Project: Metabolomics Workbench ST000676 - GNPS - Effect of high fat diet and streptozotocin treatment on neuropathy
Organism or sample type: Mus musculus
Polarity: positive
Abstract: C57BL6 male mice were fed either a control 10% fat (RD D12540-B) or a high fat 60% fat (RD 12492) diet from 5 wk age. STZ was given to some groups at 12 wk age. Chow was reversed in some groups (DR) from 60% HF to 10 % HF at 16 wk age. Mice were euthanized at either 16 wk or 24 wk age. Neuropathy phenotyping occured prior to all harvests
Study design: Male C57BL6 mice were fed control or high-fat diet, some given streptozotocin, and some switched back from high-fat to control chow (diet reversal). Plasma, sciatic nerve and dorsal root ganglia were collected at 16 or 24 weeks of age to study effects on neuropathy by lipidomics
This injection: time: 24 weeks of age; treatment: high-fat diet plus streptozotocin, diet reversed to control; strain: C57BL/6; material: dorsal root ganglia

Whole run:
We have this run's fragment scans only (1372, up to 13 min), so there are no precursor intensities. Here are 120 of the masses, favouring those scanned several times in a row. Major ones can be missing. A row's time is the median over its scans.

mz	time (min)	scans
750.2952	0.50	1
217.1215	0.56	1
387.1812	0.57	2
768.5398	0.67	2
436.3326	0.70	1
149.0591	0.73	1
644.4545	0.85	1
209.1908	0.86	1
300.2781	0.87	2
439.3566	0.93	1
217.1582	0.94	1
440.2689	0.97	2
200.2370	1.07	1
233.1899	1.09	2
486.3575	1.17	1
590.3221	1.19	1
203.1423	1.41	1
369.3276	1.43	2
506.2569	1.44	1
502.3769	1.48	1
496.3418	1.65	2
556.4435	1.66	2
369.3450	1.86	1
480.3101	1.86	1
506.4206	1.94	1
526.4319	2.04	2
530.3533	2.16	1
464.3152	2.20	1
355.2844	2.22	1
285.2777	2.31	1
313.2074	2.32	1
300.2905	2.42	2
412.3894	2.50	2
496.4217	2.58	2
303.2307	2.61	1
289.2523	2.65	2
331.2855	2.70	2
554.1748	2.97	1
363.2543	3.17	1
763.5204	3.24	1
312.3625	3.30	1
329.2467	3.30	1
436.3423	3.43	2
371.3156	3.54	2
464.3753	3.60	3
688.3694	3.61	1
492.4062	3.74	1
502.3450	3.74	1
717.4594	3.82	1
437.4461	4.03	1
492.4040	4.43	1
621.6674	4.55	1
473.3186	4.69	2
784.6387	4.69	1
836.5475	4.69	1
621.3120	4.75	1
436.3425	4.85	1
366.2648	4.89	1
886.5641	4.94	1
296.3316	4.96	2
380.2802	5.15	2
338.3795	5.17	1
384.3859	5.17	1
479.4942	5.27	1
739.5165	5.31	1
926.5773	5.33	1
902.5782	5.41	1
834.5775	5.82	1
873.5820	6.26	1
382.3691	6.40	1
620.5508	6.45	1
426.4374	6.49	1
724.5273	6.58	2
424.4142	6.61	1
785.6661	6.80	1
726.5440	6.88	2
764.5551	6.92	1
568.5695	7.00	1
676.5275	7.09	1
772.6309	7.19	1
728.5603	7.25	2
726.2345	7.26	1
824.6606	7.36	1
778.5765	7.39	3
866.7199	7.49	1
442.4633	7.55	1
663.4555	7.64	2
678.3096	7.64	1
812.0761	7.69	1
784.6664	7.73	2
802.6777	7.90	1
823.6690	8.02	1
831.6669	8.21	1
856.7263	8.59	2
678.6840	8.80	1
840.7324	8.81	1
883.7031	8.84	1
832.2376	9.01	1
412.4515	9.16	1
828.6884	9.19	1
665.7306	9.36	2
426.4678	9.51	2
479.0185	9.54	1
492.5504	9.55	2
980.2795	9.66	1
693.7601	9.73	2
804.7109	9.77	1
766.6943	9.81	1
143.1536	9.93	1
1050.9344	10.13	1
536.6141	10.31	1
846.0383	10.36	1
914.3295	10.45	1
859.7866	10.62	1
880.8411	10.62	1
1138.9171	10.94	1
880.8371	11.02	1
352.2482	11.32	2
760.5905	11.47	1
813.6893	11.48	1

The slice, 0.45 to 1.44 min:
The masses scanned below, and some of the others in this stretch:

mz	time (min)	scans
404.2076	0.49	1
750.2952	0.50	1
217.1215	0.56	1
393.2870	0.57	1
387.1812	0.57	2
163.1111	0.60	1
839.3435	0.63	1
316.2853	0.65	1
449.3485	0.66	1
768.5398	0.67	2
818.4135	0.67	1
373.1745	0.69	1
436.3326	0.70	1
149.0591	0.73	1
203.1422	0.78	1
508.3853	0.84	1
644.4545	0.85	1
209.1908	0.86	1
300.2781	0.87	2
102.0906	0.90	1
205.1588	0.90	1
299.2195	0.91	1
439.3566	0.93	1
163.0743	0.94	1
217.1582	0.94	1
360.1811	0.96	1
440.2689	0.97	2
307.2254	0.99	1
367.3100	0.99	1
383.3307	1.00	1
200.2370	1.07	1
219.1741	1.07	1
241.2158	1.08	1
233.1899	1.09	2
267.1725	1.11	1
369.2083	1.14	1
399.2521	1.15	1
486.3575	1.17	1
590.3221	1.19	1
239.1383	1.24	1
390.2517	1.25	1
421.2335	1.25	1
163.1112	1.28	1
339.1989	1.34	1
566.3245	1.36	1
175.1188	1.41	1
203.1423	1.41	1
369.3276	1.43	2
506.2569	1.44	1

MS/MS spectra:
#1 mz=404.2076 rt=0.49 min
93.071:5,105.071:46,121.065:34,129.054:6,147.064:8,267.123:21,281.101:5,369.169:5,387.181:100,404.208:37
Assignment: Likely formula C22H26O6 ([M+NH4]+, ion C22H30NO6+). Estimated probability 0.99.
Peak formulas, by exact mass:
  105.071 = C8H9+
  121.065 = C8H9O+
  129.054 = C6H9O3+
  147.064 = C6H11O4+
  267.123 = C14H19O5+
  281.101 = C14H17O6+
  369.169 = C22H25O5+
  387.181 = C22H27O6+
  404.208 = precursor
Ranked candidates for C22H26O6 [M+NH4]+:
  Cc1ccc(C2OC3COC(c4ccc(C)cc4)OC3C(C(O)CO)O2)cc1: 0.47
  Cc1cccc(C2OC3COC(c4cccc(C)c4)OC3C(C(O)CO)O2)c1: 0.06
  Cc1ccccc1C1OC2COC(c3ccccc3C)OC2C(C(O)CO)O1: 0.05
  Cc1ccc(C2OCC(C3OC(c4ccc(C)cc4)OC3C(O)CO)O2)cc1: 0.04
  not listed: 0.38

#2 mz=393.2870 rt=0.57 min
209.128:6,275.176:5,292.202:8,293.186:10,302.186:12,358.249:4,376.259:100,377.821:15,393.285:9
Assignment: Ion formula C21H37N4O3+; adduct and structure open. Estimated probability 0.97. Class: Benzene and substituted derivatives.
Peak formulas, by exact mass:
  209.128 = C11H17N2O2+
  275.176 = C16H23N2O2+
  292.202 = C16H26N3O2+
  293.186 = C16H25N2O3+
  302.186 = C19H26O3+•
  358.249 = C21H32N3O2+
  376.259 = C21H34N3O3+
  393.285 = precursor

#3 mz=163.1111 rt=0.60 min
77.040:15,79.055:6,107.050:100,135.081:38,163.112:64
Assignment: Ion formula C11H15O+; adduct and structure open. Estimated probability 1.00.
Peak formulas, by exact mass:
  79.055 = C6H7+
  107.050 = C7H7O+
  135.081 = C9H11O+
  163.112 = precursor

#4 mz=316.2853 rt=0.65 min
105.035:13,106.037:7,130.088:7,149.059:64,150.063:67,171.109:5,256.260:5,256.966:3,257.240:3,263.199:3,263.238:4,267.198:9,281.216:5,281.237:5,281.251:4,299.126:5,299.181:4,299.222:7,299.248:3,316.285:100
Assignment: Best ion formula, uncertain: C18H38NO3+. A better scan would help confirm this.

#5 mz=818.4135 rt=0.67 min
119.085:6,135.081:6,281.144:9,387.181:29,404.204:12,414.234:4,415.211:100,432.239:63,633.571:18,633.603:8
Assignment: Fragments with one fitting formula: 135.081 C9H11O+, 119.085 C9H11+.

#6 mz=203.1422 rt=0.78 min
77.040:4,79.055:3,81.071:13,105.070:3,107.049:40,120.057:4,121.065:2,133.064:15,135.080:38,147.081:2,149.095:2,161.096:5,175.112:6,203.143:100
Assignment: Ion formula C14H19O+; adduct and structure open. Estimated probability 1.00.
Peak formulas, by exact mass:
  81.071 = C6H9+
  105.070 = C8H9+
  107.049 = C7H7O+
  121.065 = C8H9O+
  133.064 = C9H9O+
  135.080 = C9H11O+
  147.081 = C10H11O+
  149.095 = C10H13O+
  161.096 = C11H13O+
  175.112 = C12H15O+
  203.143 = precursor

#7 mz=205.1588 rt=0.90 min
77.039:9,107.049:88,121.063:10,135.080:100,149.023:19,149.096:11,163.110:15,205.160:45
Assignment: Ion formula C14H21O+; adduct and structure open. Estimated probability 1.00.
Peak formulas, by exact mass:
  77.039 = C6H5+
  107.049 = C7H7O+
  135.080 = C9H11O+
  149.096 = C10H13O+
  205.160 = precursor

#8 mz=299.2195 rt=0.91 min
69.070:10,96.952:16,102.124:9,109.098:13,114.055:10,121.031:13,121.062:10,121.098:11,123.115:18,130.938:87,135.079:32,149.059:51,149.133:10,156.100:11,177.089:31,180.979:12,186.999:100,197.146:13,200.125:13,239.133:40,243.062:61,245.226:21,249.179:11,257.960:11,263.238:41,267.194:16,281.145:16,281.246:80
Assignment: Fragments with one fitting formula: 69.070 C5H9+.

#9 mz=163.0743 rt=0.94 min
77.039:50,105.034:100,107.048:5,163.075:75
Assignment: Ion formula C10H11O2+; adduct and structure open. Estimated probability 1.00.
Peak formulas, by exact mass:
  77.039 = C6H5+
  105.034 = C7H5O+
  107.048 = C7H7O+
  163.075 = precursor
Ranked candidates:
  Allyl benzoate, C=CCOC(=O)c1ccccc1 as [M+H]+: 0.32
  Benzoylacetone, CC(=O)CC(=O)c1ccccc1 as [M+H]+: 0.07
  cyclopropyl benzoate, O=C(OC1CC1)c1ccccc1 as [M+H]+: 0.04
  3-hydroxypropyl benzoate, O=C(OCCCO)c1ccccc1 as [M+H-H2O]+: 0.03
  2-hydroxypropyl benzoate, CC(O)COC(=O)c1ccccc1 as [M+H-H2O]+: 0.03
  not listed: 0.51

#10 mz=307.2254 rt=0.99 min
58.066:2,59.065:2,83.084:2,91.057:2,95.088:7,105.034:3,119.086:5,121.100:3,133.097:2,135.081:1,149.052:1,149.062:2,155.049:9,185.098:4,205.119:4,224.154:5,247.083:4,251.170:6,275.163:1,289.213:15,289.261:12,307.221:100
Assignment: Neutral losses: H2O to 289.213. Fragments with one fitting formula: 135.081 C9H11O+, 121.100 C9H13+, 119.086 C9H11+, 58.066 C3H8N+.

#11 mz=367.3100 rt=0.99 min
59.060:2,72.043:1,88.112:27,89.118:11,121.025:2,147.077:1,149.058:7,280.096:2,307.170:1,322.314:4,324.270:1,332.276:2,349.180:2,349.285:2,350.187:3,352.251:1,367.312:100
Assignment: Fragments with one fitting formula: 88.112 C5H14N+, 59.060 C2H7N2+.

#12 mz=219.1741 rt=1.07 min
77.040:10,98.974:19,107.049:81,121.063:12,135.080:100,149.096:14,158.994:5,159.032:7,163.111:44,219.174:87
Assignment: Ion formula C15H23O+; adduct and structure open. Estimated probability 0.99.
Peak formulas, by exact mass:
  107.049 = C7H7O+
  135.080 = C9H11O+
  149.096 = C10H13O+
  163.111 = C11H15O+
  219.174 = precursor

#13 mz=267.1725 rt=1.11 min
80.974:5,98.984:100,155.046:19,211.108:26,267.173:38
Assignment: C12H27O4P, seen as [M+H]+; assigned to Tributyl phosphate, CCCCOP(=O)(OCCCC)OCCCC. Estimated probability 0.92. Class: Organic phosphoric acids and derivatives.
Peak formulas, by exact mass:
  80.974 = H2O3P+
  98.984 = H4O4P+
  155.046 = C4H12O4P+
  211.108 = C8H20O4P+
  267.173 = precursor
Ranked candidates for C12H27O4P [M+H]+:
  Tributyl phosphate, CCCCOP(=O)(OCCCC)OCCCC: 0.92
  not listed: 0.08

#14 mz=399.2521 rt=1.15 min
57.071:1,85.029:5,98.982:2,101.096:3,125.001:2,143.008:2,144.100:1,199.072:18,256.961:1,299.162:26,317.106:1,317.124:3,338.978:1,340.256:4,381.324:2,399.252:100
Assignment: C18H39O7P, seen as [M+H]+; assigned to Tri(butoxyethyl)phosphate, CCCCOCCOP(=O)(OCCOCCCC)OCCOCCCC. Estimated probability 0.92. Class: Organic phosphoric acids and derivatives.
Peak formulas, by exact mass:
  57.071 = C4H9+
  85.029 = C4H5O2+
  101.096 = C6H13O+
  199.072 = C6H16O5P+
  299.162 = C12H28O6P+
  399.252 = precursor
Ranked candidates for C18H39O7P [M+H]+:
  Tri(butoxyethyl)phosphate, CCCCOCCOP(=O)(OCCOCCCC)OCCOCCCC: 0.92
  not listed: 0.08

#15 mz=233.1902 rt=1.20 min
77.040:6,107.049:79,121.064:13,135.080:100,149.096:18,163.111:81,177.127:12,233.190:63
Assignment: Ion formula C16H25O+; adduct and structure open. Estimated probability 1.00.
Peak formulas, by exact mass:
  107.049 = C7H7O+
  121.064 = C8H9O+
  135.080 = C9H11O+
  149.096 = C10H13O+
  163.111 = C11H15O+
  177.127 = C12H17O+
  233.190 = precursor

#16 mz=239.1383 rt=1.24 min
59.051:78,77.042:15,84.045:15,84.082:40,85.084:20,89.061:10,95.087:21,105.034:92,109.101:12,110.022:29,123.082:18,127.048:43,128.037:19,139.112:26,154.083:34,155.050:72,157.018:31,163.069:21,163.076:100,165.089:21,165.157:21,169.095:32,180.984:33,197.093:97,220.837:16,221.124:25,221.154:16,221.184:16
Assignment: Fragments with one fitting formula: 139.112 C9H15O+, 109.101 C8H13+, 84.045 C4H6NO+. Possible markers: 84.045 (glutamate or glutamine fragment).

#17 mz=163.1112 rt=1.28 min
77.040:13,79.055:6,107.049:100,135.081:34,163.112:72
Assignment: Ion formula C11H15O+; adduct and structure open. Estimated probability 1.00.
Peak formulas, by exact mass:
  107.049 = C7H7O+
  135.081 = C9H11O+
  163.112 = precursor

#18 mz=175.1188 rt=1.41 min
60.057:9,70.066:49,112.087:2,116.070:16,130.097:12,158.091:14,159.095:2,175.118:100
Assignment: [M+H]+, C6H14N4O2, N=C(N)NCCCC(N)C(=O)O, Arginine [level 2]. (Organic acids and derivatives > Carboxylic acids and derivatives).
Peak formulas, by exact mass:
  112.087 = C5H10N3+
  116.070 = C5H10NO2+
  130.097 = C5H12N3O+
  158.091 = C6H12N3O2+
  175.118 = precursor

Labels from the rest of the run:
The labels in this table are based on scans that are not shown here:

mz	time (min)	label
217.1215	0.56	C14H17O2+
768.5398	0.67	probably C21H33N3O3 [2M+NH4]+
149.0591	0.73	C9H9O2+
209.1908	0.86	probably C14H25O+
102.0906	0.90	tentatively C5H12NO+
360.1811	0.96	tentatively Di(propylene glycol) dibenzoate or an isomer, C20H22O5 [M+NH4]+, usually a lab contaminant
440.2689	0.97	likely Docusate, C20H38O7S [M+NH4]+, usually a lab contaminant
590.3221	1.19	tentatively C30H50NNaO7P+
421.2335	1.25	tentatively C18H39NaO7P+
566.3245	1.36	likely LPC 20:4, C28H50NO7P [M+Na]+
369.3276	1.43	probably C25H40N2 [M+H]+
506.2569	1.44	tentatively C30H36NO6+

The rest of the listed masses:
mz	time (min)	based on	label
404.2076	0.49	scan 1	probably C22H26O6 [M+NH4]+
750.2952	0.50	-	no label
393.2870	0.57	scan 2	C21H37N4O3+
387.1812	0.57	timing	probably [M+H]+ of the molecule that gives 404.2076 (C22H26O6)
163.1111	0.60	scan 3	C11H15O+
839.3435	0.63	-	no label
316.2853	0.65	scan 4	tentatively C18H38NO3+
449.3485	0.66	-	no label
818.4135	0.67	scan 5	no label
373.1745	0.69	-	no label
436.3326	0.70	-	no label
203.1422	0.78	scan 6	C14H19O+
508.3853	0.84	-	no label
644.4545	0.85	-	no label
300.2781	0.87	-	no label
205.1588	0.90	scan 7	C14H21O+
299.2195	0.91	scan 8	no label
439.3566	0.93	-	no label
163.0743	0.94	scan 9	C10H11O2+
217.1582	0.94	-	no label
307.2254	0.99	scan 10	no label
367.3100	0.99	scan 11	no label
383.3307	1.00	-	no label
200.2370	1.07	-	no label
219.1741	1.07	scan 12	C15H23O+
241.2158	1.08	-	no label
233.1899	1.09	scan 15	C16H25O+
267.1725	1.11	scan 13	Tributyl phosphate, C12H27O4P [M+H]+, usually a lab contaminant
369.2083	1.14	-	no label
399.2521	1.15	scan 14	Tri(butoxyethyl)phosphate, C18H39O7P [M+H]+, usually a lab contaminant
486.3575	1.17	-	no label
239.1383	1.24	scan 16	no label
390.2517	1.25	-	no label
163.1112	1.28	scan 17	C11H15O+
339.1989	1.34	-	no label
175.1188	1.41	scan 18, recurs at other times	putatively Arginine, C6H14N4O2 [M+H]+ (perhaps background, or a peak's tail)
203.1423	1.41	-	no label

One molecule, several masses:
- At 0.49 min, 2 masses probably come from one molecule, C22H26O6: 404.2076 [M+NH4]+ and 387.1812 [M+H]+.